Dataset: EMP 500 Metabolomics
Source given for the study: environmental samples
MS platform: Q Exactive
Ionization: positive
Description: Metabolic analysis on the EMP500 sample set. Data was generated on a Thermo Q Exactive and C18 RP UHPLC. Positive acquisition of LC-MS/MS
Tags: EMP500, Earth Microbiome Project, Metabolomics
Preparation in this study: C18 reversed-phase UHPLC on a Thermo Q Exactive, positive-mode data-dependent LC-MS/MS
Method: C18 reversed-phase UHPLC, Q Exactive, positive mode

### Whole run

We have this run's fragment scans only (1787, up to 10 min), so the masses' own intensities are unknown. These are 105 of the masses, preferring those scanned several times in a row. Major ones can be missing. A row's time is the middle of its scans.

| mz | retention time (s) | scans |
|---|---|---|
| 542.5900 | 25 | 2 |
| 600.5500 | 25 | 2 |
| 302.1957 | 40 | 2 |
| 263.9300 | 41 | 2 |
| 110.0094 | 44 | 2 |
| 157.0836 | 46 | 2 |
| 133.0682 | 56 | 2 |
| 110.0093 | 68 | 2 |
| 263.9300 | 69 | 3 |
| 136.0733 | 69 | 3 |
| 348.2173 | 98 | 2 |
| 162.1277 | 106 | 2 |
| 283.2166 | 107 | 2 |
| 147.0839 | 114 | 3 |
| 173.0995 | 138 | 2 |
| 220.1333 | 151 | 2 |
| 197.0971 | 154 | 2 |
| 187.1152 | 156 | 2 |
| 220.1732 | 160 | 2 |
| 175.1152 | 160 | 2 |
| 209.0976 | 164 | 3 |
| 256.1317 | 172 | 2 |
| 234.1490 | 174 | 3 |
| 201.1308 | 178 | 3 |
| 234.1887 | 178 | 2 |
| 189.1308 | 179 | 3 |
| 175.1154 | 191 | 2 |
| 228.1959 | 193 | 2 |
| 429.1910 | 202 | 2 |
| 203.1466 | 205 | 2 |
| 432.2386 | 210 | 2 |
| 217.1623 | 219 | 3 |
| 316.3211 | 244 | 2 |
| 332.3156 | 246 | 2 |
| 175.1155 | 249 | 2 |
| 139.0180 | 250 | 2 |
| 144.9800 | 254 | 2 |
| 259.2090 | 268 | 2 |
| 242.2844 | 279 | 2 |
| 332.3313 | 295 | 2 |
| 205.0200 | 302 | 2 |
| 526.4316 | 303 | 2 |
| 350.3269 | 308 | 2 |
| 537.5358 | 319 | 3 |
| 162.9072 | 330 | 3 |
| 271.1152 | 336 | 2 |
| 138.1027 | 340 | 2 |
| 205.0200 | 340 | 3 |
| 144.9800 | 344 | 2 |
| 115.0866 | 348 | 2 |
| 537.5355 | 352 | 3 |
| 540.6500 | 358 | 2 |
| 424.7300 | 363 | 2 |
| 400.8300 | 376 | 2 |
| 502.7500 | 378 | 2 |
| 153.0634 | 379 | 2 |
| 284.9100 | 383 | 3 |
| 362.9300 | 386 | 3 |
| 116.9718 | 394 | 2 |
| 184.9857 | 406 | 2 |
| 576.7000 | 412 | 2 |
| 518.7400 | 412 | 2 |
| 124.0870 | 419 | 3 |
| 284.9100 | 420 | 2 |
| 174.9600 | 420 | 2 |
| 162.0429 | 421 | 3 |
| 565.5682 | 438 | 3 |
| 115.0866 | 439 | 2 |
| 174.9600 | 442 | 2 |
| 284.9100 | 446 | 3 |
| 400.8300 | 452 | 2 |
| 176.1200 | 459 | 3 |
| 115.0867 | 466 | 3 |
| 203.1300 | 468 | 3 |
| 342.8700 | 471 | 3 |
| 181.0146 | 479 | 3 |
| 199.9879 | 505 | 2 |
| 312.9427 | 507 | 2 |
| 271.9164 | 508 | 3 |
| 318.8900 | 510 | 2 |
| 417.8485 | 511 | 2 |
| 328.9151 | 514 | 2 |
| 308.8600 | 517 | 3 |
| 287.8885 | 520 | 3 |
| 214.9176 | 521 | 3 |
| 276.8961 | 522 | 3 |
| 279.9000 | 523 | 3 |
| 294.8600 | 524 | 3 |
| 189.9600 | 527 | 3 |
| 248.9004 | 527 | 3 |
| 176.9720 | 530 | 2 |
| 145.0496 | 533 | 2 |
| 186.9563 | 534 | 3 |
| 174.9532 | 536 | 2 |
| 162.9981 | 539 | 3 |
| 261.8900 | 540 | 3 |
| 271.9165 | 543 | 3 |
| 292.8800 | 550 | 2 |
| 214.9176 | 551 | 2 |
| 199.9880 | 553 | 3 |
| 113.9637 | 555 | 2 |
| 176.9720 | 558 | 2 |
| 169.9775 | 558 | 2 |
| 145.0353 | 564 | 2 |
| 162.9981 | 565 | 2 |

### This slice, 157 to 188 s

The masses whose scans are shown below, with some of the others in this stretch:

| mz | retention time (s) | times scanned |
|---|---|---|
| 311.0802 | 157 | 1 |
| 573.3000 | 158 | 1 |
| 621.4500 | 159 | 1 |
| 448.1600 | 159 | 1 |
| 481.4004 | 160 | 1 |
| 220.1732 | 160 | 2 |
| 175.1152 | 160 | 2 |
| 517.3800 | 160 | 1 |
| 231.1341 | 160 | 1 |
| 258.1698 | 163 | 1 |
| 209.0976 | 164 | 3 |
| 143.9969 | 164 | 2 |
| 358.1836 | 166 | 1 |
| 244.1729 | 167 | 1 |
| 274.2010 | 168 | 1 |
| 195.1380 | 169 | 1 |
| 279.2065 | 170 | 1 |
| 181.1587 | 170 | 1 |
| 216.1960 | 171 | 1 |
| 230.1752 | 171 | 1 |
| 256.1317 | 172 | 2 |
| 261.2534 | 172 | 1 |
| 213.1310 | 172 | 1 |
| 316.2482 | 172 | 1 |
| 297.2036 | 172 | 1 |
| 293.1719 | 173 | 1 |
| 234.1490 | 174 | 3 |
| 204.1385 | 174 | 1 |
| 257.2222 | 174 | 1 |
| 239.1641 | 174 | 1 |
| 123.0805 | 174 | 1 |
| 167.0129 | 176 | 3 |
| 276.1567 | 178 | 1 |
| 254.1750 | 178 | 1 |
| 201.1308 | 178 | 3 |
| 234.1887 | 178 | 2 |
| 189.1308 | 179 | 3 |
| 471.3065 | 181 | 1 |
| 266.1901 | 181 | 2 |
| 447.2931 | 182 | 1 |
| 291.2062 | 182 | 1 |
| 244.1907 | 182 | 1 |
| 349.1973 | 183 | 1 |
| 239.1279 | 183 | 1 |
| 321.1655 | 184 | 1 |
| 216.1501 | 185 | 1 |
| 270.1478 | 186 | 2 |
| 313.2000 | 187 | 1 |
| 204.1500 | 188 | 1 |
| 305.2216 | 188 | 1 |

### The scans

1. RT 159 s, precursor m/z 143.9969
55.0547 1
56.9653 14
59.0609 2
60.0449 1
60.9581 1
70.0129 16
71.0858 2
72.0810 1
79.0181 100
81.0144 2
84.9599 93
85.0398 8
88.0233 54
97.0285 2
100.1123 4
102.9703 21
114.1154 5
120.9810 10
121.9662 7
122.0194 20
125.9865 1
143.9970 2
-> Small ions: 79.0181 C5H3O+.

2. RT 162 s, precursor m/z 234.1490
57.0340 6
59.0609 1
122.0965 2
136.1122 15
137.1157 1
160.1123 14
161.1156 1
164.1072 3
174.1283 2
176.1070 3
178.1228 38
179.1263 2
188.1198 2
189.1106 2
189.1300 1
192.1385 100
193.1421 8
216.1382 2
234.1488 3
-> Ion formula C14H20NO2+; adduct and structure open. Estimated probability 1.00.
Peaks: 57.0340: C3H5O+ (C11H15NO lost) | 136.1122: C9H14N+ (C5H6O2 lost) | 160.1123: C11H14N+ (C3H6O2 lost) | 178.1228: C11H16NO+ (C3H4O lost) | 192.1385: C12H18NO+ (C2H2O lost) | 234.1488: precursor

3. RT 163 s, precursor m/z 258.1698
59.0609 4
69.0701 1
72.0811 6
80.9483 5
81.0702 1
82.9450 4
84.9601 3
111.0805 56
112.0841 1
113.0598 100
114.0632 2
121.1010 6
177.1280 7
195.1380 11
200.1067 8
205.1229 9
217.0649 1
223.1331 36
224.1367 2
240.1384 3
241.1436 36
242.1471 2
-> Ion formula C13H24NO4+; adduct and structure open. Estimated probability 1.00. Likely class: Lactones.
Peaks: 111.0805: C7H11O+ (C6H13NO3 lost) | 113.0598: C6H9O2+ (C7H15NO2 lost) | 121.1010: C9H13+ (C4H11NO4 lost) | 177.1280: C12H17O+ | 195.1380: C12H19O2+ (CH5NO2 lost) | 205.1229: C13H17O2+ (2 H2O + NH3 lost) | 223.1331: C13H19O3+ (H2O + NH3 lost) | 241.1436: C13H21O4+ (NH3 lost)

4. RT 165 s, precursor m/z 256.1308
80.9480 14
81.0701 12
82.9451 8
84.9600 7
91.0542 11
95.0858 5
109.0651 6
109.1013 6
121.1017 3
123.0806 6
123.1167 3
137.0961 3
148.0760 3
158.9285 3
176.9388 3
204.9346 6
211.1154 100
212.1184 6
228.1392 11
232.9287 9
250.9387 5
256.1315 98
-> Tentative composition C14H19NNaO2+. Another ion of the same compound would help confirm this.

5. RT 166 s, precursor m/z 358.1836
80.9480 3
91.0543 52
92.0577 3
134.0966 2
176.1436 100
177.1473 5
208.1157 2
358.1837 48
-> Small ions: 91.0543 C7H7+. Formula candidates: C21H28NO2S+ 0.30.

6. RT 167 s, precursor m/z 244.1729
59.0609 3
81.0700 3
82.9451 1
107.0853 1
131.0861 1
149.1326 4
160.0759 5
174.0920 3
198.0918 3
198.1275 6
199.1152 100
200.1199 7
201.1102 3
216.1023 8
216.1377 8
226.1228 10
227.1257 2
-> Precursor loses C2H7N to 199.1152. Formula candidates: C13H26NOS+ 0.22.

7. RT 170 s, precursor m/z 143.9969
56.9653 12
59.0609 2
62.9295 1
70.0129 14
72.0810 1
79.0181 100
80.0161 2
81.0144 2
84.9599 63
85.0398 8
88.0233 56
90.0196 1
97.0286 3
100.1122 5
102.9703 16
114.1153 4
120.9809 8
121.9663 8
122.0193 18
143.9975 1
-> Small ions: 79.0181 C5H3O+.

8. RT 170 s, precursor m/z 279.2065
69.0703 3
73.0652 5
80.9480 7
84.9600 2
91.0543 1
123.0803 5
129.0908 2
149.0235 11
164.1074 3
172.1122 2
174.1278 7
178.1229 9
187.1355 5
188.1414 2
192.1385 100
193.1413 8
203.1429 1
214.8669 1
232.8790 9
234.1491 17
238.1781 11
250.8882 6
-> Tentative composition C16H27N2O2+. Estimated probability 0.83.
Peaks: 73.0652: C4H9O+ | 123.0803: C8H11O+ (C8H16N2O lost) | 174.1278: C12H16N+ (C4H11NO2 lost) | 178.1229: C11H16NO+ (C5H11NO lost) | 192.1385: C12H18NO+ (C4H9NO lost) | 234.1491: C14H20NO2+ (C2H7N lost)

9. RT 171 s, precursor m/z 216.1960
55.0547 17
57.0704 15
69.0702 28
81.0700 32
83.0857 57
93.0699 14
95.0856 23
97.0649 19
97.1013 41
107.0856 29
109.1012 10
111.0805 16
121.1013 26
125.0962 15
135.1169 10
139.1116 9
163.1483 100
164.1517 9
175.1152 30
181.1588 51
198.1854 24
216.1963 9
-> Ion formula C12H26NO2+; adduct and structure open. Estimated probability 1.00.
Peaks: 55.0547: C4H7+ (C8H19NO2 lost) | 57.0704: C4H9+ (C8H17NO2 lost) | 69.0702: C5H9+ (C7H17NO2 lost) | 81.0700: C6H9+ | 83.0857: C6H11+ (C6H15NO2 lost) | 93.0699: C7H9+ | 95.0856: C7H11+ | 97.0649: C6H9O+ | 97.1013: C7H13+ (C5H13NO2 lost) | 107.0856: C8H11+ | 109.1012: C8H13+ | 111.0805: C7H11O+ | 121.1013: C9H13+ | 135.1169: C10H15+ | 139.1116: C9H15O+ | 163.1483: C12H19+ (2 H2O + NH3 lost) | 181.1588: C12H21O+ (H2O + NH3 lost) | 198.1854: C12H24NO+ (H2O lost) | 216.1963: precursor

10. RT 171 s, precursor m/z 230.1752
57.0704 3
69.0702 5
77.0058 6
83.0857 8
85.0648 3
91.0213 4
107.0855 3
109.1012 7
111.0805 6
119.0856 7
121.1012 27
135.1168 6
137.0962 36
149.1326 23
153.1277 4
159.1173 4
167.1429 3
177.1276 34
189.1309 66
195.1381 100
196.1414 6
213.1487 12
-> C12H24NO3+; most likely C12H20O3 as [M+NH4]+. No structure assigned. Estimated probability 0.94.
Peaks: 69.0702: C5H9+ (C7H15NO3 lost) | 83.0857: C6H11+ (C6H13NO3 lost) | 109.1012: C8H13+ (C4H11NO3 lost) | 111.0805: C7H11O+ (C5H13NO2 lost) | 119.0856: C9H11+ | 121.1012: C9H13+ | 135.1168: C10H15+ | 137.0962: C9H13O+ | 149.1326: C11H17+ | 159.1173: C12H15+ | 177.1276: C12H17O+ (2 H2O + NH3 lost) | 195.1381: C12H19O2+ (H2O + NH3 lost) | 213.1487: C12H21O3+ (NH3 lost)

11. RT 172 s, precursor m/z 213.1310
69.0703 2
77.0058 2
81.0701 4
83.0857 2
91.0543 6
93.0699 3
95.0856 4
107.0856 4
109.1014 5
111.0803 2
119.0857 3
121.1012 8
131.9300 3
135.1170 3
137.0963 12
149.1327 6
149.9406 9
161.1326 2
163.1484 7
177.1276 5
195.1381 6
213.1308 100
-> Tentative composition C12H21OS+. This spectrum alone may not be enough to confirm it. Estimated probability 0.83.
Peaks: 69.0703: C5H9+ (C7H12OS lost) | 77.0058: C2H5OS+ (C10H16 lost) | 81.0701: C6H9+ (C6H12OS lost) | 83.0857: C6H11+ (C6H10OS lost) | 91.0543: C7H7+ | 93.0699: C7H9+ (C5H12OS lost) | 95.0856: C7H11+ (C5H10OS lost) | 107.0856: C8H11+ (C4H10OS lost) | 109.1014: C8H13+ (C4H8OS lost) | 111.0803: C7H11O+ (C5H10S lost) | 119.0857: C9H11+ | 121.1012: C9H13+ (C3H8OS lost) | 135.1170: C10H15+ (C2H6OS lost) | 137.0963: C9H13O+ (C3H8S lost) | 149.1327: C11H17+ (CH4OS lost) | 161.1326: C12H17+ | 163.1484: C12H19+ (H2OS lost) | 177.1276: C12H17O+ | 213.1308: precursor

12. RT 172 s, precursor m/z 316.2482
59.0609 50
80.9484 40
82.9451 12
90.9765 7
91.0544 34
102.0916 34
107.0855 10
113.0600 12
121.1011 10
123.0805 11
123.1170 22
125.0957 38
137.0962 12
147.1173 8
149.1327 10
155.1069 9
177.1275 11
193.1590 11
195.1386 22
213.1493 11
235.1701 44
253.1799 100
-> Ion formula C17H34NO4+; adduct and structure open. Estimated probability 0.94.
Peaks: 91.0544: C7H7+ | 107.0855: C8H11+ | 113.0600: C6H9O2+ | 121.1011: C9H13+ | 123.0805: C8H11O+ | 123.1170: C9H15+ (C8H19NO4 lost) | 125.0957: C8H13O+ (C9H21NO3 lost) | 137.0962: C9H13O+ | 147.1173: C11H15+ | 149.1327: C11H17+ | 155.1069: C9H15O2+ (C8H19NO2 lost) | 213.1493: C12H21O3+ (C5H13NO lost) | 235.1701: C15H23O2+ | 253.1799: C15H25O3+

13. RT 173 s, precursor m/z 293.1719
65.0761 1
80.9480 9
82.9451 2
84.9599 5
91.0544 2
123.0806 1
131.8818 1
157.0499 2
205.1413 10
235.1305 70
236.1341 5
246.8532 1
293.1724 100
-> Not annotated.

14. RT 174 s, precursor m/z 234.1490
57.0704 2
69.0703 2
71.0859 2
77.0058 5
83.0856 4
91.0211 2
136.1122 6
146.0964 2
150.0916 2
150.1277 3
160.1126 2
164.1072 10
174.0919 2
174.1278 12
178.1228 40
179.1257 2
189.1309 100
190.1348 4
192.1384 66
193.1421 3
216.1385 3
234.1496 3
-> Ion formula C14H20NO2+; adduct and structure open. Estimated probability 1.00.
Peaks: 136.1122: C9H14N+ (C5H6O2 lost) | 164.1072: C10H14NO+ (C4H6O lost) | 174.1278: C12H16N+ (C2H4O2 lost) | 178.1228: C11H16NO+ (C3H4O lost) | 192.1384: C12H18NO+ (C2H2O lost) | 234.1496: precursor

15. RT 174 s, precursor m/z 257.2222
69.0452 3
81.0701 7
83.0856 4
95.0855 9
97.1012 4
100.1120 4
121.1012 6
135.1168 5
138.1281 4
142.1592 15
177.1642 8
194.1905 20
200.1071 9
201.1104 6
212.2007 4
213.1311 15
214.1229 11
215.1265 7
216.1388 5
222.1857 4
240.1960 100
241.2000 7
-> C14H29N2O2+; most likely C14H28N2O2 as [M+H]+. No structure assigned. Estimated probability 0.76. Likely class: Fatty Acyls.
Candidates, with the chance of each: tetradecanediamide, NC(=O)CCCCCCCCCCCCC(N)=O as [M+H]+ 0.44 | 13-cyanotridecanoic acid, N#CCCCCCCCCCCCCC(=O)O as [M+NH4]+ 0.07 | not listed 0.49
Peaks: 81.0701: C6H9+ (C8H20N2O2 lost) | 95.0855: C7H11+ (C7H18N2O2 lost) | 97.1012: C7H13+ (C7H16N2O2 lost) | 121.1012: C9H13+ | 135.1168: C10H15+ | 142.1592: C9H20N+ (C5H9NO2 lost) | 177.1642: C13H21+ | 194.1905: C13H24N+ (CH5NO2 lost) | 222.1857: C14H24NO+ (H2O + NH3 lost) | 240.1960: C14H26NO2+ (NH3 lost)

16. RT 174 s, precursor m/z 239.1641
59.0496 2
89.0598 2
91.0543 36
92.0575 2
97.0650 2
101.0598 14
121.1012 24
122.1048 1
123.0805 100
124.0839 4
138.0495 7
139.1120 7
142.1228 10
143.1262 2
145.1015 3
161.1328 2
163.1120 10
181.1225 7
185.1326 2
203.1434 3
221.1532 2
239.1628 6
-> Ion formula C14H23O3+; adduct and structure open. Estimated probability 0.97.
Peaks: 91.0543: C7H7+ (C7H16O3 lost) | 101.0598: C5H9O2+ (C9H14O lost) | 121.1012: C9H13+ (C5H10O3 lost) | 123.0805: C8H11O+ (C6H12O2 lost) | 139.1120: C9H15O+ (C5H8O2 lost) | 163.1120: C11H15O+ (C3H8O2 lost) | 181.1225: C11H17O2+ (C3H6O lost) | 239.1628: precursor

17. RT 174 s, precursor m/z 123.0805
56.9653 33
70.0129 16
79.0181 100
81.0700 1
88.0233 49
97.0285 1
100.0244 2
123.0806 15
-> C8H11O+; most likely C8H10O as [M+H]+. No structure assigned. Estimated probability 0.98.
Peaks: 79.0181: C5H3O+ (C3H8 lost) | 123.0806: precursor

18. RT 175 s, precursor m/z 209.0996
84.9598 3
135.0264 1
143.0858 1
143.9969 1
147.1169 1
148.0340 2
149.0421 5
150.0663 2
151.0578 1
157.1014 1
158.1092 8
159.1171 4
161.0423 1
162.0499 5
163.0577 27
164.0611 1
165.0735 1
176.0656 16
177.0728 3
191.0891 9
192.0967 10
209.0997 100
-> Ion formula C12H17OS+; adduct and structure open. Estimated probability 0.99.
Peaks: 143.0858: C11H11+ | 149.0421: C9H9S+ (C3H8O lost) | 151.0578: C9H11S+ (C3H6O lost) | 158.1092: C12H14+• | 159.1171: C12H15+ (H2OS lost) | 161.0423: C10H9S+ | 162.0499: C10H10S+• | 163.0577: C10H11S+ (C2H6O lost) | 176.0656: C11H12S+• | 177.0728: C11H13S+ (CH4O lost) | 191.0891: C12H15S+ (H2O lost) | 192.0967: C12H16S+• | 209.0997: precursor

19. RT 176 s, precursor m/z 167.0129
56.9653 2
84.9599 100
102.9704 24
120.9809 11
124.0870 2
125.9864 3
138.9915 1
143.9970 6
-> Likely calcium adduct ion: CaC5H7N2O2+. Estimated probability 0.89.

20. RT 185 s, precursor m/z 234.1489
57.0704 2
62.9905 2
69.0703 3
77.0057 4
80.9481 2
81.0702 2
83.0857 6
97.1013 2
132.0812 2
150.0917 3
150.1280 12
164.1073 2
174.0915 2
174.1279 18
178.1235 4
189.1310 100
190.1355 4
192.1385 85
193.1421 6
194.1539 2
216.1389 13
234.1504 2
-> Ion formula C14H20NO2+; adduct and structure open. Estimated probability 1.00.
Peaks: 83.0857: C6H11+ (C8H9NO2 lost) | 150.1280: C10H16N+ (C4H4O2 lost) | 174.1279: C12H16N+ (C2H4O2 lost) | 192.1385: C12H18NO+ (C2H2O lost) | 216.1389: C14H18NO+ (H2O lost) | 234.1504: precursor

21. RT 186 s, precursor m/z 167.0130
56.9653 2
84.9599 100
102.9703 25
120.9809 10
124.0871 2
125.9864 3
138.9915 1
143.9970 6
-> Likely inorganic or metal-containing ion. Estimated probability 0.80.

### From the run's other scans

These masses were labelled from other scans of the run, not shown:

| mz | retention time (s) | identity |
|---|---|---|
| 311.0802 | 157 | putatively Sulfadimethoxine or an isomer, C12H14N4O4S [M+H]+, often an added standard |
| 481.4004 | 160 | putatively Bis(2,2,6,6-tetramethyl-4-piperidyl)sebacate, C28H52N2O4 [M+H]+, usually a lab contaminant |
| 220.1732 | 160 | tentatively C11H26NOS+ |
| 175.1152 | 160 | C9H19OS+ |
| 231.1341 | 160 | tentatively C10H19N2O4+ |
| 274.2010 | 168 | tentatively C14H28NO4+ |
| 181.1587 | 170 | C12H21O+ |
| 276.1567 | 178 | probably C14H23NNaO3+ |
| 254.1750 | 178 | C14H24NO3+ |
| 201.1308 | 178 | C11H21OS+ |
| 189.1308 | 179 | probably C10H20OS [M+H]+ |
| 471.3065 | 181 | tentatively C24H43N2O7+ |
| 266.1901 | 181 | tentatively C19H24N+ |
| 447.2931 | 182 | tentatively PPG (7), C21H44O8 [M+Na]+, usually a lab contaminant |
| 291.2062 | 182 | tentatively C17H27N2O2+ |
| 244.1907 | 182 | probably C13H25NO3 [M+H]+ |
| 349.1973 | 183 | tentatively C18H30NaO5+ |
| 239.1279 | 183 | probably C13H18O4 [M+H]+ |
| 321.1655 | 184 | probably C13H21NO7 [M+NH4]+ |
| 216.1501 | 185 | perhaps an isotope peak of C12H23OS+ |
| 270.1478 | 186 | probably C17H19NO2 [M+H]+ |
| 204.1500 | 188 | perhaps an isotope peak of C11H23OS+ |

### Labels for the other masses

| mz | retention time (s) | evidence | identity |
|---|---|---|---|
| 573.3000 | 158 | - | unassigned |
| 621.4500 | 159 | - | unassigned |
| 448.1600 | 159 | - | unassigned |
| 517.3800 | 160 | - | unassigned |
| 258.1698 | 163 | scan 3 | C13H24NO4+ |
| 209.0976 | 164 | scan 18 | C12H17OS+ |
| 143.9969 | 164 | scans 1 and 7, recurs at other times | unassigned (perhaps background, or a peak's tail) |
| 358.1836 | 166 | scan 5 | unassigned |
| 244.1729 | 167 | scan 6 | unassigned |
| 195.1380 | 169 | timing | probably [M+H-H2O]+ of the molecule that gives 230.1752 (C12H20O3) |
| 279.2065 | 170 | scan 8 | tentatively C16H27N2O2+ |
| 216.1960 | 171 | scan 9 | C12H26NO2+ |
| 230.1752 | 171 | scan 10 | probably C12H20O3 [M+NH4]+ |
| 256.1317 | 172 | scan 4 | tentatively C14H19NNaO2+ |
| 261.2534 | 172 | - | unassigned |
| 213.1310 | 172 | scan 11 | tentatively C12H21OS+ |
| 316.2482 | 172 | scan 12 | C17H34NO4+ |
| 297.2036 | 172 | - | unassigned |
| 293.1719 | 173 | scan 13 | unassigned |
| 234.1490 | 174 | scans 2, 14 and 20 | C14H20NO2+ |
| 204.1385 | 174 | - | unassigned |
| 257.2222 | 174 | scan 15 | probably C14H28N2O2 [M+H]+ |
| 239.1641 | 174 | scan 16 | C14H23O3+ |
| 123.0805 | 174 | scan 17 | probably C8H10O [M+H]+ |
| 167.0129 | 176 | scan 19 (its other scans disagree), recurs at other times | probably a calcium adduct ion (perhaps background, or a peak's tail) |
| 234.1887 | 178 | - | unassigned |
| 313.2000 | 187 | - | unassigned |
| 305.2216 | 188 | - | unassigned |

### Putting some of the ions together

- At 171 s, 2 masses probably come from one molecule, C12H20O3: 230.1752 [M+NH4]+ and 195.1380 [M+H-H2O]+.